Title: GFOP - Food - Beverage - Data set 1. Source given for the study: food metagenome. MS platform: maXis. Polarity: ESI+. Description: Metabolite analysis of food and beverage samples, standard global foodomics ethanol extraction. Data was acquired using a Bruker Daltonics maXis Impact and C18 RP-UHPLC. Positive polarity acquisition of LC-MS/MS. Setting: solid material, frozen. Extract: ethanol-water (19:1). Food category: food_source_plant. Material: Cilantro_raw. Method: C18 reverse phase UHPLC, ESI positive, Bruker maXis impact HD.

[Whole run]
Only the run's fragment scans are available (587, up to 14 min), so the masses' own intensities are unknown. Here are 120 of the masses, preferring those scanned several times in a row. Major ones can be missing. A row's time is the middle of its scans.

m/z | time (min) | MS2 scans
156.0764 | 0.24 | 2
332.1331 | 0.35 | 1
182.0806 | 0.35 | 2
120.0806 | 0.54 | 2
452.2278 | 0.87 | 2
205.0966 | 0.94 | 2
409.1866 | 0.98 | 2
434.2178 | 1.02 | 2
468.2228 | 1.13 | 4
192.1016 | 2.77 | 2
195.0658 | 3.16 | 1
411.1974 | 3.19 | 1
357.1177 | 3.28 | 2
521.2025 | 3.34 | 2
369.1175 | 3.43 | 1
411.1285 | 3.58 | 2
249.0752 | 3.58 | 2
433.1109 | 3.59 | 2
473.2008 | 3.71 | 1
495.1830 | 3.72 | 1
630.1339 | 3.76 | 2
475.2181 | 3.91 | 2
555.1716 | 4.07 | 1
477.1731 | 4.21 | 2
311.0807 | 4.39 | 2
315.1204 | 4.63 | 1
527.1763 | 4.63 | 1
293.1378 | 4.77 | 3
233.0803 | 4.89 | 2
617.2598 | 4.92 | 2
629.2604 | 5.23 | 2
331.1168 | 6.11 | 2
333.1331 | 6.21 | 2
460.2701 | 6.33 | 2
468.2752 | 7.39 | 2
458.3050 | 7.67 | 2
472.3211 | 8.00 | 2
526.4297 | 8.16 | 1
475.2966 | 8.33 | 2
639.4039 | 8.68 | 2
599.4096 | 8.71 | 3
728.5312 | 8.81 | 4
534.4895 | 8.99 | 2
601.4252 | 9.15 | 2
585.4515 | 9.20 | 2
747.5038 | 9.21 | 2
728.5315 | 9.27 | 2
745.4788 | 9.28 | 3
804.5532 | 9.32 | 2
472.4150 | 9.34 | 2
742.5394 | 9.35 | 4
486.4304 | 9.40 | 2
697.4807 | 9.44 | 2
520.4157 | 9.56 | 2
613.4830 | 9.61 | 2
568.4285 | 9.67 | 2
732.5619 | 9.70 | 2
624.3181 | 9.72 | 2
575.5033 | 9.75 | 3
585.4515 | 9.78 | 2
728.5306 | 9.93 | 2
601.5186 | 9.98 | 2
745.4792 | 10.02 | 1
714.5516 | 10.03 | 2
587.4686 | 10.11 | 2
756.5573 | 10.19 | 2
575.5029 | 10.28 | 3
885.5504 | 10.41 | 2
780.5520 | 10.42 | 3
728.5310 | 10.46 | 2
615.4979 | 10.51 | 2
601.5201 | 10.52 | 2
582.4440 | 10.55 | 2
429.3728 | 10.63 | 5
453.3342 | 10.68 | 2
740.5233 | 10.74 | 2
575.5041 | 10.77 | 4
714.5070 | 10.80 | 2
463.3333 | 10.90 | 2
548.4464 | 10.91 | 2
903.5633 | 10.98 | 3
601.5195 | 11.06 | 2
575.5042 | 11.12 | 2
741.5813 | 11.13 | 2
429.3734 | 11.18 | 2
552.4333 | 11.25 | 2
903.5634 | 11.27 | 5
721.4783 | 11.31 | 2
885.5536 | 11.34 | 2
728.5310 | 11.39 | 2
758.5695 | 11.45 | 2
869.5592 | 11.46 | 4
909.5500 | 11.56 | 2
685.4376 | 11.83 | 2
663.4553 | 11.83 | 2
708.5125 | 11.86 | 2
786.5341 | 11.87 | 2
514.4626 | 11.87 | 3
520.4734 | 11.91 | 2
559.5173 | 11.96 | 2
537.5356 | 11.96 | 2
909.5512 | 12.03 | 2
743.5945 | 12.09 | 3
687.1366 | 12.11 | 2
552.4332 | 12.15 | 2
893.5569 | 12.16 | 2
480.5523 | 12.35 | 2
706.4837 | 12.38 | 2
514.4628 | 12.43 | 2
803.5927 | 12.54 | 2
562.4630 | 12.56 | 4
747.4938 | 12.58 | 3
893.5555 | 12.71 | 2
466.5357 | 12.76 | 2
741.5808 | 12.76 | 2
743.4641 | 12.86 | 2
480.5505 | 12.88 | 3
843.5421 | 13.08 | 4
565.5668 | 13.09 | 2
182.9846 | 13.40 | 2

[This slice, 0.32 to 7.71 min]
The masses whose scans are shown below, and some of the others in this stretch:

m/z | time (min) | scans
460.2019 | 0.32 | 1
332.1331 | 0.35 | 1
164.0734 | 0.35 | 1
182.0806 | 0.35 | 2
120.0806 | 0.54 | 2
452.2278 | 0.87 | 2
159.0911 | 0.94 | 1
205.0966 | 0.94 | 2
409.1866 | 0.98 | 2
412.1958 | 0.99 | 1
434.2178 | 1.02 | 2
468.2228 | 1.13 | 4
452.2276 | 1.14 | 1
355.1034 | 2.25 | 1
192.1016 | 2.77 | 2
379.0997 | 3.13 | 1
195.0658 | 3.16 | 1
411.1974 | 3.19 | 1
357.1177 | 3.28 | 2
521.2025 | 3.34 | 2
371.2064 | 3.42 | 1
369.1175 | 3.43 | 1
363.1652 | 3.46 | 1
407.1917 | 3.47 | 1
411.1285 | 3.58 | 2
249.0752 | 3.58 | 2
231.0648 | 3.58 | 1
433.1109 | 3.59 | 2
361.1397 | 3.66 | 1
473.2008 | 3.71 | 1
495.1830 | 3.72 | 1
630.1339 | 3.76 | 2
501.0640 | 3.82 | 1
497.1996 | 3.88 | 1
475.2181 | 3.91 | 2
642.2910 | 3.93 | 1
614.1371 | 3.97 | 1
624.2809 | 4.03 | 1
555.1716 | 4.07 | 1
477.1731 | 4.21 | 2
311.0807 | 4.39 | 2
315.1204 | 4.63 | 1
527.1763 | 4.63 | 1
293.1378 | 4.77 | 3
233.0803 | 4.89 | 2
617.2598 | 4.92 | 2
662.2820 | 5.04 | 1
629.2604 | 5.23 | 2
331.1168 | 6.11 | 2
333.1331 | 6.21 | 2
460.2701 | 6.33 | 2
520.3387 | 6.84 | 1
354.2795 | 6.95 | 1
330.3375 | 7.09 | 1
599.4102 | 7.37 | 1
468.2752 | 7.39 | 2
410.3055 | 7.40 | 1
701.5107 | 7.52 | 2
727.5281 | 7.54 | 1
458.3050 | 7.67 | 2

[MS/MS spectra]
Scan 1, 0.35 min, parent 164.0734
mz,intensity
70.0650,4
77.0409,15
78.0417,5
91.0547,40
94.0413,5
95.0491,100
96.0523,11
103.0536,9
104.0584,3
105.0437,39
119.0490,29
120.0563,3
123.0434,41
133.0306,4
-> Best ion formula, uncertain: C6H14NO2S+. This spectrum alone may not be enough to confirm it. Much of the strong signal is not assigned to this ion.

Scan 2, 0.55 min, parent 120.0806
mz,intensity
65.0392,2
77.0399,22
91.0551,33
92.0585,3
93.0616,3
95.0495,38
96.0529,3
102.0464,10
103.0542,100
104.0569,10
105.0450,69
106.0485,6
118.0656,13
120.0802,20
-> The ion is C8H10N+. May be an in-source fragment.

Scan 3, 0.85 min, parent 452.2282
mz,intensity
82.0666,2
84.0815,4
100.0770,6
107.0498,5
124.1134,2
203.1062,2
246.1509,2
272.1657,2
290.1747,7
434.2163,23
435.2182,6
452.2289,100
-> Best ion formula, uncertain: C23H34NO8+. Estimated probability 0.66.
Peaks:
84.0815: C5H10N+
107.0498: C7H7O+
203.1062: C13H15O2+
290.1747: C17H24NO3+ (C6H10O5 lost)
434.2163: C23H32NO7+ (H2O lost)
452.2289: C23H34NO8+ (precursor)

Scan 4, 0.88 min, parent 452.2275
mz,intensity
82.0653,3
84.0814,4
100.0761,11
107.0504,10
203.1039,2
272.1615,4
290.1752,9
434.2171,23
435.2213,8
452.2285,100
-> Best ion formula, uncertain: C23H34NO8+. Estimated probability 0.66.
Peaks:
82.0653: C5H8N+
84.0814: C5H10N+
100.0761: C5H10NO+
290.1752: C17H24NO3+ (C6H10O5 lost)
434.2171: C23H32NO7+ (H2O lost)
452.2285: C23H34NO8+ (precursor)

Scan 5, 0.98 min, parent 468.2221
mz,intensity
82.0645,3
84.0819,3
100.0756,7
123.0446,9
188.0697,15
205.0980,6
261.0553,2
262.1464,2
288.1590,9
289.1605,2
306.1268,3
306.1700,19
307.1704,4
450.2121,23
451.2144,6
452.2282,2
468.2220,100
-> Best ion formula, uncertain: C23H34NO9+. Estimated probability 0.71.
Peaks:
82.0645: C5H8N+
100.0756: C5H10NO+
123.0446: C7H7O2+
188.0697: C11H10NO2+
288.1590: C17H22NO3+ (C6H12O6 lost)
306.1700: C17H24NO4+ (C6H10O5 lost)
450.2121: C23H32NO8+ (H2O lost)
468.2220: C23H34NO9+ (precursor)

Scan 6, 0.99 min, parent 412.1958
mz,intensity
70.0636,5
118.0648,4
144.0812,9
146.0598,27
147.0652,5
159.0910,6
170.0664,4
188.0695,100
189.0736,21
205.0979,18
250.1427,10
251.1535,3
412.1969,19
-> Small ions: 159.0910 C10H11N2+, 144.0812 C10H10N+. No confident formula. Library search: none.

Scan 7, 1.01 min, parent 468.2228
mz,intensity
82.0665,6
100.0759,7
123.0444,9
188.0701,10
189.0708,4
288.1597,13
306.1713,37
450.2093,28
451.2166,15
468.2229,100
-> Best ion formula, uncertain: C23H34NO9+. Estimated probability 0.71.
Peaks:
100.0759: C5H10NO+
123.0444: C7H7O2+
188.0701: C11H10NO2+
288.1597: C17H22NO3+ (C6H12O6 lost)
450.2093: C23H32NO8+ (H2O lost)
451.2166: C23H33NO8+•
468.2229: C23H34NO9+ (precursor)

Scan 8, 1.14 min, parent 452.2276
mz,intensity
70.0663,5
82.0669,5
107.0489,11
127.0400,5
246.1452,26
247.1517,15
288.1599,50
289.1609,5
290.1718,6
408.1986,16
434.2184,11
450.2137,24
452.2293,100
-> Best ion formula, uncertain: C23H34NO8+. Estimated probability 0.78.
Peaks:
107.0489: C7H7O+
288.1599: C17H22NO3+ (C6H12O5 lost)
408.1986: C21H30NO7+ (C2H4O lost)
434.2184: C23H32NO7+ (H2O lost)
452.2293: C23H34NO8+ (precursor)

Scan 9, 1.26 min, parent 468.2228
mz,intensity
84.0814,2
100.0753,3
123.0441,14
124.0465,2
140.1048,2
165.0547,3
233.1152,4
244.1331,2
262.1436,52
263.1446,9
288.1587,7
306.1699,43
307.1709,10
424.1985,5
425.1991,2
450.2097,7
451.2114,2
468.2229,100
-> C23H34NO9+; most likely C23H33NO9 as [M+H]+. No structure assigned. Estimated probability 0.76.
Peaks:
84.0814: C5H10N+
100.0753: C5H10NO+
123.0441: C7H7O2+
165.0547: C9H9O3+
262.1436: C15H20NO3+
288.1587: C17H22NO3+ (C6H12O6 lost)
306.1699: C17H24NO4+ (C6H10O5 lost)
450.2097: C23H32NO8+ (H2O lost)
468.2229: C23H34NO9+ (precursor)

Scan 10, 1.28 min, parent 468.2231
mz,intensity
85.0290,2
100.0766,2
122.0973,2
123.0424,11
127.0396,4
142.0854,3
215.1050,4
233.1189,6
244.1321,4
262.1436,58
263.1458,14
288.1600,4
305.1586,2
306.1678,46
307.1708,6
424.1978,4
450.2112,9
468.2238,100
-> C23H34NO9+; most likely C23H33NO9 as [M+H]+. No structure assigned. Estimated probability 0.76.
Peaks:
85.0290: C4H5O2+
127.0396: C6H7O3+
142.0854: C7H12NO2+
215.1050: C14H15O2+
233.1189: C17H15N+•
244.1321: C15H18NO2+
262.1436: C15H20NO3+
288.1600: C17H22NO3+ (C6H12O6 lost)
306.1678: C17H24NO4+ (C6H10O5 lost)
424.1978: C21H30NO8+ (C2H4O lost)
450.2112: C23H32NO8+ (H2O lost)
468.2238: C23H34NO9+ (precursor)

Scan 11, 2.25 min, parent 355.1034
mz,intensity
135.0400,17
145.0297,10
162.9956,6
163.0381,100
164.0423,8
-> Best ion formula, uncertain: C16H19O9+. This ion alone may not settle the call. Estimated probability 0.52.
Peaks:
163.0381: C9H7O3+ (C7H12O6 lost)

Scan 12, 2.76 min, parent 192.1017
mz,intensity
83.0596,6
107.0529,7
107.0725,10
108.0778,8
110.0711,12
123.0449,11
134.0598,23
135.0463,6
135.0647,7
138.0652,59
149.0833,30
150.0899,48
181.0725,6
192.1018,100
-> Best ion formula, uncertain: C11H14NO2+. A better scan would help confirm this.

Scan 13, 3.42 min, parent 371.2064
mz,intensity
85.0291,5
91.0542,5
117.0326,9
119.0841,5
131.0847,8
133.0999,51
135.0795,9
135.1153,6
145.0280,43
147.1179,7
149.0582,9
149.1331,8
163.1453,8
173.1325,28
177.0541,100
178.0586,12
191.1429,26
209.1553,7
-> C19H31O7+; most likely C19H30O7 as [M+H]+. No structure assigned. A better scan would help confirm this. Estimated probability 0.72.
Peaks:
85.0291: C4H5O2+
91.0542: C7H7+
117.0326: C8H5O+
131.0847: C10H11+
133.0999: C10H13+
135.0795: C9H11O+
145.0280: C9H5O2+
149.1331: C11H17+
173.1325: C13H17+ (C6H14O7 lost)
177.0541: C10H9O3+
191.1429: C13H19O+ (C6H12O6 lost)

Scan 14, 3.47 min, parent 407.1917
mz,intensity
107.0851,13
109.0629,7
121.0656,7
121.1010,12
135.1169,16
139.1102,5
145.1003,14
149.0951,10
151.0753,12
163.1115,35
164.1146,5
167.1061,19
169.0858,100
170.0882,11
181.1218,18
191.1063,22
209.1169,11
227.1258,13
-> C18H31O10+; most likely C18H30O10 as [M+H]+. No structure assigned. Estimated probability 0.77.
Peaks:
107.0851: C8H11+
121.1010: C9H13+
135.1169: C10H15+
145.1003: C11H13+
149.0951: C10H13O+
151.0753: C9H11O2+
163.1115: C11H15O+
167.1061: C10H15O2+
169.0858: C9H13O3+
181.1218: C11H17O2+
191.1063: C12H15O2+
209.1169: C12H17O3+ (C6H14O7 lost)

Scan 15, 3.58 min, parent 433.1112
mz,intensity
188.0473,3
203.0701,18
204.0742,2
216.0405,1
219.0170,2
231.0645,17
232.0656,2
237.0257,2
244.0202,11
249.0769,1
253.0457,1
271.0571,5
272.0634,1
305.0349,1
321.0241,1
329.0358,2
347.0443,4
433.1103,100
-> Best ion formula, uncertain: C19H22NaO10+. Estimated probability 0.59.
Peaks:
188.0473: C11H8O3+•
203.0701: C12H11O3+
231.0645: C13H11O4+
244.0202: C9H8O8+•
253.0457: C13H10NaO4+ (C6H12O6 lost)
271.0571: C13H12NaO5+ (C6H10O5 lost)
321.0241: C14H9O9+
433.1103: C19H22NaO10+ (precursor)

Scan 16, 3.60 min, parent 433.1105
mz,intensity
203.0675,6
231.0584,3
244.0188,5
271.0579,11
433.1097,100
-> Best ion formula, uncertain: C19H22NaO10+. Estimated probability 0.53.
Peaks:
203.0675: C10H12NaO3+
271.0579: C13H12NaO5+ (C6H10O5 lost)
433.1097: C19H22NaO10+ (precursor)

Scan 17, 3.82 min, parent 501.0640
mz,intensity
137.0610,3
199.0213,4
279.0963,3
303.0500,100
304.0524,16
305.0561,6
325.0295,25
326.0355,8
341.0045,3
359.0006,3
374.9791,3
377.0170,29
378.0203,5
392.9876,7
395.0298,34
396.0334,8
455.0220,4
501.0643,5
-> Tentatively Quercetin-3-O-glucuronide, O=C(O)C1OC(Oc2c(-c3ccc(O)c(O)c3)oc3cc(O)cc(O)c3c2=O)C(O)C(O)C1O or a related isomer (C21H18O13, [M+Na]+). Estimated probability 0.62. Class: Flavonoids.
Peaks:
303.0500: C15H11O7+ (C6H7NaO6 lost)
325.0295: C15H10NaO7+ (C6H8O6 lost)
455.0220: C19H12NaO12+ (C2H6O lost)
501.0643: C21H18NaO13+ (precursor)
Ranked candidates for C21H18O13 [M+Na]+:
Quercetin-3-O-glucuronide, O=C(O)C1OC(Oc2c(-c3ccc(O)c(O)c3)oc3cc(O)cc(O)c3c2=O)C(O)C(O)C1O, p=0.29
Hypolaetin 8-glucuronide, O=C(O)C1OC(Oc2c(O)cc(O)c3c(=O)cc(-c4ccc(O)c(O)c4)oc23)C(O)C(O)C1O, p=0.07
O=C(O)C1OC(Oc2cc3oc(-c4ccc(O)c(O)c4)cc(=O)c3c(O)c2O)C(O)C(O)C1O, p=0.05
not listed, p=0.59

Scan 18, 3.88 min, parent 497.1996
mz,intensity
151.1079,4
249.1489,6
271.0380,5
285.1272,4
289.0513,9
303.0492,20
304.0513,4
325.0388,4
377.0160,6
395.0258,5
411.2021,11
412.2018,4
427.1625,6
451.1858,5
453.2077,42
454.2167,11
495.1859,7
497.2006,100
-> Best ion formula, uncertain: C22H34NaO11+. This ion alone may not settle the call.

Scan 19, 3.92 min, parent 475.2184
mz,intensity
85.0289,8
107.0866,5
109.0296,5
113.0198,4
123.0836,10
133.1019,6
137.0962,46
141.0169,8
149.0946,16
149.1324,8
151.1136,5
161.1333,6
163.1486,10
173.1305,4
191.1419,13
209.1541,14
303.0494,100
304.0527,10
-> The ion is C22H35O11+. A better scan would help confirm this. Much of the strong signal is not assigned to this ion.

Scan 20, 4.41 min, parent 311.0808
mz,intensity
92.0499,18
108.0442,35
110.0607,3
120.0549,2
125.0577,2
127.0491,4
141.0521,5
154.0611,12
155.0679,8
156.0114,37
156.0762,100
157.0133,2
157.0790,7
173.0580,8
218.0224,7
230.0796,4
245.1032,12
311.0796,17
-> Likely Sulfadimethoxine, COc1cc(NS(=O)(=O)c2ccc(N)cc2)nc(OC)n1 (C12H14N4O4S, [M+H]+). Estimated probability 0.79. Class: Benzene and substituted derivatives.
Peaks:
92.0499: C6H6N+ (*c1ccc(N)cc1)
108.0442: C6H6NO+
127.0491: C5H7N2O2+ (C7H8N2O2S lost)
154.0611: C6H8N3O2+ (*Nc1cc(OC)nc(OC)n1)
156.0114: C6H6NO2S+ (*S(=O)(=O)c1ccc(N)cc1)
156.0762: C6H10N3O2+ (*Nc1cc(OC)nc(OC)n1)
218.0224: C6H8N3O4S+ (*S(=O)(=O)Nc1cc(OC)nc(OC)n1)
245.1032: C12H13N4O2+ (H2O2S lost)
311.0796: C12H15N4O4S+ (precursor)
Ranked candidates for C12H14N4O4S [M+H]+:
Sulfadimethoxine, COc1cc(NS(=O)(=O)c2ccc(N)cc2)nc(OC)n1, p=0.79
sulphamoprine, COc1cc(OC)nc(NS(=O)(=O)c2ccc(N)cc2)n1, p=0.09
Sulfadoxine, COc1ncnc(NS(=O)(=O)c2ccc(N)cc2)c1OC, p=0.05
not listed, p=0.07

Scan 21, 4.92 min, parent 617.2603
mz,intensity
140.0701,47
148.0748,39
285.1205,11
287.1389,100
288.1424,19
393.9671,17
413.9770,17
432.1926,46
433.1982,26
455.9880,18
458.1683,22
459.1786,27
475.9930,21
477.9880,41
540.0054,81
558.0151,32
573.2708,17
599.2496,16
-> C33H37N4O8+; most likely C33H36N4O8 as [M+H]+. No structure assigned. Estimated probability 0.88. Class: Tetrapyrroles and derivatives.
Peaks:
140.0701: C7H10NO2+
148.0748: C9H10NO+
285.1205: C13H19NO6+•
287.1389: C16H19N2O3+
458.1683: C26H24N3O5+ (C7H13NO3 lost)
459.1786: C28H27O6+ (C5H10N4O2 lost)
573.2708: C32H37N4O6+ (CO2 lost)
599.2496: C33H35N4O7+ (H2O lost)

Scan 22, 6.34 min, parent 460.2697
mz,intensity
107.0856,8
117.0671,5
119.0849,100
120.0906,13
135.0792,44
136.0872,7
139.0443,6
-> Best ion formula, uncertain: C26H38NO6+. A better scan would help confirm this. Estimated probability 0.77.
Peaks:
107.0856: C8H11+
119.0849: C9H11+

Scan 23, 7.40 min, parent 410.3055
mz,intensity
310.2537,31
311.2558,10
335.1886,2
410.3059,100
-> The ion is C27H40NO2+. Estimated probability 0.94.
Peaks:
310.2537: C22H32N+ (C5H8O2 lost)
410.3059: C27H40NO2+ (precursor)

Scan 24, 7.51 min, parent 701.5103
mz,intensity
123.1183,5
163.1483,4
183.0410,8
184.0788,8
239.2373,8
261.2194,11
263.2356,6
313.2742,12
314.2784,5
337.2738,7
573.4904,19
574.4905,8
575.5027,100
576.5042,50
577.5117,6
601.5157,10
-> C39H74O8P+; most likely C39H73O8P as [M+H]+. No structure assigned. Estimated probability 0.97. Class: Glycerophospholipids.
Peaks:
163.1483: C12H19+
183.0410: C5H12O5P+
239.2373: C16H31O+
261.2194: C18H29O+
263.2356: C18H31O+
313.2742: C19H37O3+
337.2738: C21H37O3+
575.5027: C37H67O4+ (C2H7O4P lost)
601.5157: C39H69O4+

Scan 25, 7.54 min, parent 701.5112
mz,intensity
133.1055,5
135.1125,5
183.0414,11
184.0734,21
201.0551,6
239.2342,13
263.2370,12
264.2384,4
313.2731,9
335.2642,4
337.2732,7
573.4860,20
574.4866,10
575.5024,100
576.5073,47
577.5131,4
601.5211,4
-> C39H74O8P+; most likely C39H73O8P as [M+H]+. No structure assigned. Estimated probability 0.97. Class: Glycerophospholipids.
Peaks:
183.0414: C5H12O5P+
201.0551: C12H9O3+
263.2370: C18H31O+
313.2731: C19H37O3+
337.2732: C21H37O3+
573.4860: C37H65O4+
575.5024: C37H67O4+ (C2H7O4P lost)
601.5211: C39H69O4+

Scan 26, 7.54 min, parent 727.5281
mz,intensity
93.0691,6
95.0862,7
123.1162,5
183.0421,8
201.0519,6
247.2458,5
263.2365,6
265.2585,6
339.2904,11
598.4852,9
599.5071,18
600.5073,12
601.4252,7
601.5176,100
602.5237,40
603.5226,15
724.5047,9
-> C41H76O8P+; most likely C41H75O8P as [M+H]+. No structure assigned. Estimated probability 0.90.
Peaks:
93.0691: C7H9+
95.0862: C7H11+
123.1162: C9H15+
183.0421: C5H12O5P+
201.0519: C5H14O6P+
263.2365: C18H31O+
339.2904: C21H39O3+
600.5073: C39H68O4+•
601.4252: C33H62O7P+ (C8H14O lost)
601.5176: C39H69O4+ (C2H7O4P lost)

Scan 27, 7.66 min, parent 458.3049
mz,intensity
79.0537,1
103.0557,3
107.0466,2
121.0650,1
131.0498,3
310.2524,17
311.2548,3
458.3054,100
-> Small ions: 121.0650 C8H9O+, 79.0537 C6H7+. No confident formula. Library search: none.

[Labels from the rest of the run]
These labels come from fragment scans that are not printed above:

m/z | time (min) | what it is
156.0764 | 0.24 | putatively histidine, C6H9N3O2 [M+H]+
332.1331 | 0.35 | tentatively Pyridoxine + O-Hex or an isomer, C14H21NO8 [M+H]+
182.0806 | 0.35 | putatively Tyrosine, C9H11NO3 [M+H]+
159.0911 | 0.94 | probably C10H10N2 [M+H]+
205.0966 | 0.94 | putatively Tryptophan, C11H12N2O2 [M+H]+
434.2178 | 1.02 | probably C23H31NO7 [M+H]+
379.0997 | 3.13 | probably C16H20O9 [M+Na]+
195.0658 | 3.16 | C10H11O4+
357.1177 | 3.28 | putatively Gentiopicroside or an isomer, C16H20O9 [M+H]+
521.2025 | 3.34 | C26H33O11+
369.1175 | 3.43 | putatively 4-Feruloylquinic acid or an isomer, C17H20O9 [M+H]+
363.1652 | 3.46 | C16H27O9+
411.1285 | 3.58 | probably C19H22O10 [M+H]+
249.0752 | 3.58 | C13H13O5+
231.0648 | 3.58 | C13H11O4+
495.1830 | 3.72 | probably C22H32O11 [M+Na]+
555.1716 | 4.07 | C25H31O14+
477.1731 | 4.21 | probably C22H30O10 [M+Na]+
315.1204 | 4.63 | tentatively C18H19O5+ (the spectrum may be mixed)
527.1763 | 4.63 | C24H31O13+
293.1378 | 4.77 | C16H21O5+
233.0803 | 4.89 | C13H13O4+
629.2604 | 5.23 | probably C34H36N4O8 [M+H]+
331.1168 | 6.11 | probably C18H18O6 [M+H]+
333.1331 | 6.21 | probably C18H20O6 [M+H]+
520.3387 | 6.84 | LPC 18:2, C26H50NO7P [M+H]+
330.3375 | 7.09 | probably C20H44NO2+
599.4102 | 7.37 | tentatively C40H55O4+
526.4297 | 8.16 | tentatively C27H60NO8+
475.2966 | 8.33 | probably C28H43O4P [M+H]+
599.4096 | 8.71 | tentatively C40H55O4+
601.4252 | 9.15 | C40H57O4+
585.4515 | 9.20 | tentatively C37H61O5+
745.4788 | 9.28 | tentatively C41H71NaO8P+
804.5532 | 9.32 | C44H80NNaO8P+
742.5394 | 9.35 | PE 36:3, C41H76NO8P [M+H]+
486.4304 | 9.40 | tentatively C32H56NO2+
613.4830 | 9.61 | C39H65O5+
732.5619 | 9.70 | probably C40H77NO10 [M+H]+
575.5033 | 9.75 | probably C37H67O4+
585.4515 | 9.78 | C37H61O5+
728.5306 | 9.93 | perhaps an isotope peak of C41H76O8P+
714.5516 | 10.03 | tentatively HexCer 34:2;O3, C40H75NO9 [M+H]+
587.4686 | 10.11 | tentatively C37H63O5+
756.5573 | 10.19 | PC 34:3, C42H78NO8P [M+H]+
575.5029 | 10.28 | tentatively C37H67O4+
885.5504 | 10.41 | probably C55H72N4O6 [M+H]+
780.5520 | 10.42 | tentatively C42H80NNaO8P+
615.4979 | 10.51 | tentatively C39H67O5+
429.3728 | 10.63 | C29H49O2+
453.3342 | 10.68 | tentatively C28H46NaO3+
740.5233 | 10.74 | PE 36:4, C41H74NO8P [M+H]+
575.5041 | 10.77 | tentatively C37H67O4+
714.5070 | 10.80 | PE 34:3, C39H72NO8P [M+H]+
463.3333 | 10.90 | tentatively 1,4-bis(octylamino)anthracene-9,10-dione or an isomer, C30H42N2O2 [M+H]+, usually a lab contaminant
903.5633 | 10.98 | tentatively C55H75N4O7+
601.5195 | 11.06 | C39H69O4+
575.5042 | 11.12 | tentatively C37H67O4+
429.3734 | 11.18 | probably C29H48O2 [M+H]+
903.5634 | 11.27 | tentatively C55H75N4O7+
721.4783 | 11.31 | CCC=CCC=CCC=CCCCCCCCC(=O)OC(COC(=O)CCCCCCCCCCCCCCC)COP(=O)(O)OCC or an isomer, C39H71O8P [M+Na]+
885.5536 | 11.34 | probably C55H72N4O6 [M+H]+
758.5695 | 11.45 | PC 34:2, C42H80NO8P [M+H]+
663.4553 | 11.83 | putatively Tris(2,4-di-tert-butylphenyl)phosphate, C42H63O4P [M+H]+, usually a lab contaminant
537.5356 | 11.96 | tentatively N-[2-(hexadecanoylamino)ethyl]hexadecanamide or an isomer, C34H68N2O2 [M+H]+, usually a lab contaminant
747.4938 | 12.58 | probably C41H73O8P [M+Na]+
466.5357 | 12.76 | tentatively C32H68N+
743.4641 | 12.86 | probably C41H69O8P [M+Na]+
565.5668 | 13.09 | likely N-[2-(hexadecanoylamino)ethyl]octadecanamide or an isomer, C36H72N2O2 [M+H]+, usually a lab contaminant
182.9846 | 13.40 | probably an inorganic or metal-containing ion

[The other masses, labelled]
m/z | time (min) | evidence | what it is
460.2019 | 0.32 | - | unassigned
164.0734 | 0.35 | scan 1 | tentatively C6H14NO2S+ (the spectrum may be mixed)
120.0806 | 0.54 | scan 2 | probably C8H10N+
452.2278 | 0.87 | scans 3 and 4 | tentatively C23H34NO8+
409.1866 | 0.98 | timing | probably [2M+H]+ of the molecule that gives 205.0966 (putatively Tryptophan)
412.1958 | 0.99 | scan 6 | unassigned
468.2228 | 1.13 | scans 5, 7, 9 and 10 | probably C23H33NO9 [M+H]+
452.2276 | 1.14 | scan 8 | tentatively C23H34NO8+
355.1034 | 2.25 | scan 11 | tentatively C16H19O9+
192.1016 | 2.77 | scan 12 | tentatively C11H14NO2+
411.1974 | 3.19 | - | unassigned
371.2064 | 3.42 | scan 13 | probably C19H30O7 [M+H]+
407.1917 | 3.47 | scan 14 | probably C18H30O10 [M+H]+
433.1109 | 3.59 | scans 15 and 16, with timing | probably [M+Na]+ of the molecule that gives 411.1285 (C19H22O10)
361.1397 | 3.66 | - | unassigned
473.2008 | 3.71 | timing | probably [M+H]+ of the molecule that gives 495.1830 (C22H32O11)
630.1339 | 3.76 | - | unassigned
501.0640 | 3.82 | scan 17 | tentatively Quercetin-3-O-glucuronide or an isomer, C21H18O13 [M+Na]+
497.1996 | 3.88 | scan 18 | tentatively C22H34NaO11+
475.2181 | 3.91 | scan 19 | probably C22H35O11+ (the spectrum may be mixed)
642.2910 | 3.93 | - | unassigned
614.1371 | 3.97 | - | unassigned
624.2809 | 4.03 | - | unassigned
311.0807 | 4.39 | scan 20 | likely Sulfadimethoxine, C12H14N4O4S [M+H]+, often an added standard
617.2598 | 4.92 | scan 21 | probably C33H36N4O8 [M+H]+
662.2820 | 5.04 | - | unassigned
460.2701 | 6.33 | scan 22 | tentatively C26H38NO6+
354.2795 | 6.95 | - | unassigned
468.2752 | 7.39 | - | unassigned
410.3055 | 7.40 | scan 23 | C27H40NO2+
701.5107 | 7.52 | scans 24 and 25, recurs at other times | probably C39H73O8P [M+H]+ (perhaps background, or a peak's tail)
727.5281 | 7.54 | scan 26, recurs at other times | probably C41H75O8P [M+H]+ (perhaps background, or a peak's tail)
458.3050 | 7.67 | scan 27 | unassigned
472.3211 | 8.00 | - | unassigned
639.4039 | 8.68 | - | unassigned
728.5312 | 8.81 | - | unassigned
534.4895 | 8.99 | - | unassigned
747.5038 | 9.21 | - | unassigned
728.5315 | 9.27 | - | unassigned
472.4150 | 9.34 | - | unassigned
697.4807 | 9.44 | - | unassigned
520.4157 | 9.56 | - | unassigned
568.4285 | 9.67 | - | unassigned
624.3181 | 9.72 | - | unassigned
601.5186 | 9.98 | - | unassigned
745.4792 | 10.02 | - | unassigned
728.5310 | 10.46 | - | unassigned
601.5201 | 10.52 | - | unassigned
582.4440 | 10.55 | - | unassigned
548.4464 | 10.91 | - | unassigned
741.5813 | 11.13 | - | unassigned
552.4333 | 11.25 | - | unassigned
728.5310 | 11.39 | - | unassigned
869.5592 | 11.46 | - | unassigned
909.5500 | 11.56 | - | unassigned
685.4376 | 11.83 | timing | probably [M+Na]+ of the molecule that gives 663.4553 (putatively Tris(2,4-di-tert-butylphenyl)phosphate), usually a lab contaminant
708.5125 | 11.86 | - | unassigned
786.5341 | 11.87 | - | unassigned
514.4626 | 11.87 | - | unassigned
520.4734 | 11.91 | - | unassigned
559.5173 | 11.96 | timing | probably [M+Na]+ of the molecule that gives 537.5356 (tentatively N-[2-(hexadecanoylamino)ethyl]hexadecanamide or an isomer), usually a lab contaminant
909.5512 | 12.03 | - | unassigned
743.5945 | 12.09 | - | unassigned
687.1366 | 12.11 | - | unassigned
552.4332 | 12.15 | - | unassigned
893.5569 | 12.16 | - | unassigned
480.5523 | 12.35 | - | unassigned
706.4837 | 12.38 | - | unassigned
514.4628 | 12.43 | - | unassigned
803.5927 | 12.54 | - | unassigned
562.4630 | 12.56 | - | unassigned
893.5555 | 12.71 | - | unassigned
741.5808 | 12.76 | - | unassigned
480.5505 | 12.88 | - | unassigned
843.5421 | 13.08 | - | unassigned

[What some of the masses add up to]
- At 0.94 min, 2 masses probably come from one molecule, putatively Tryptophan (C11H12N2O2): 205.0966 [M+H]+ and 409.1866 [2M+H]+.
- At 3.58 min, 2 masses probably come from one molecule, C19H22O10: 411.1285 [M+H]+ and 433.1109 [M+Na]+.
- At 3.72 min, 2 masses probably come from one molecule, C22H32O11: 495.1830 [M+Na]+ and 473.2008 [M+H]+.
- At 11.83 min, 2 masses probably come from one molecule, putatively Tris(2,4-di-tert-butylphenyl)phosphate (C42H63O4P), usually a lab contaminant: 663.4553 [M+H]+ and 685.4376 [M+Na]+.
- At 11.96 min, 2 masses probably come from one molecule, tentatively N-[2-(hexadecanoylamino)ethyl]hexadecanamide or an isomer (C34H68N2O2), usually a lab contaminant: 537.5356 [M+H]+ and 559.5173 [M+Na]+.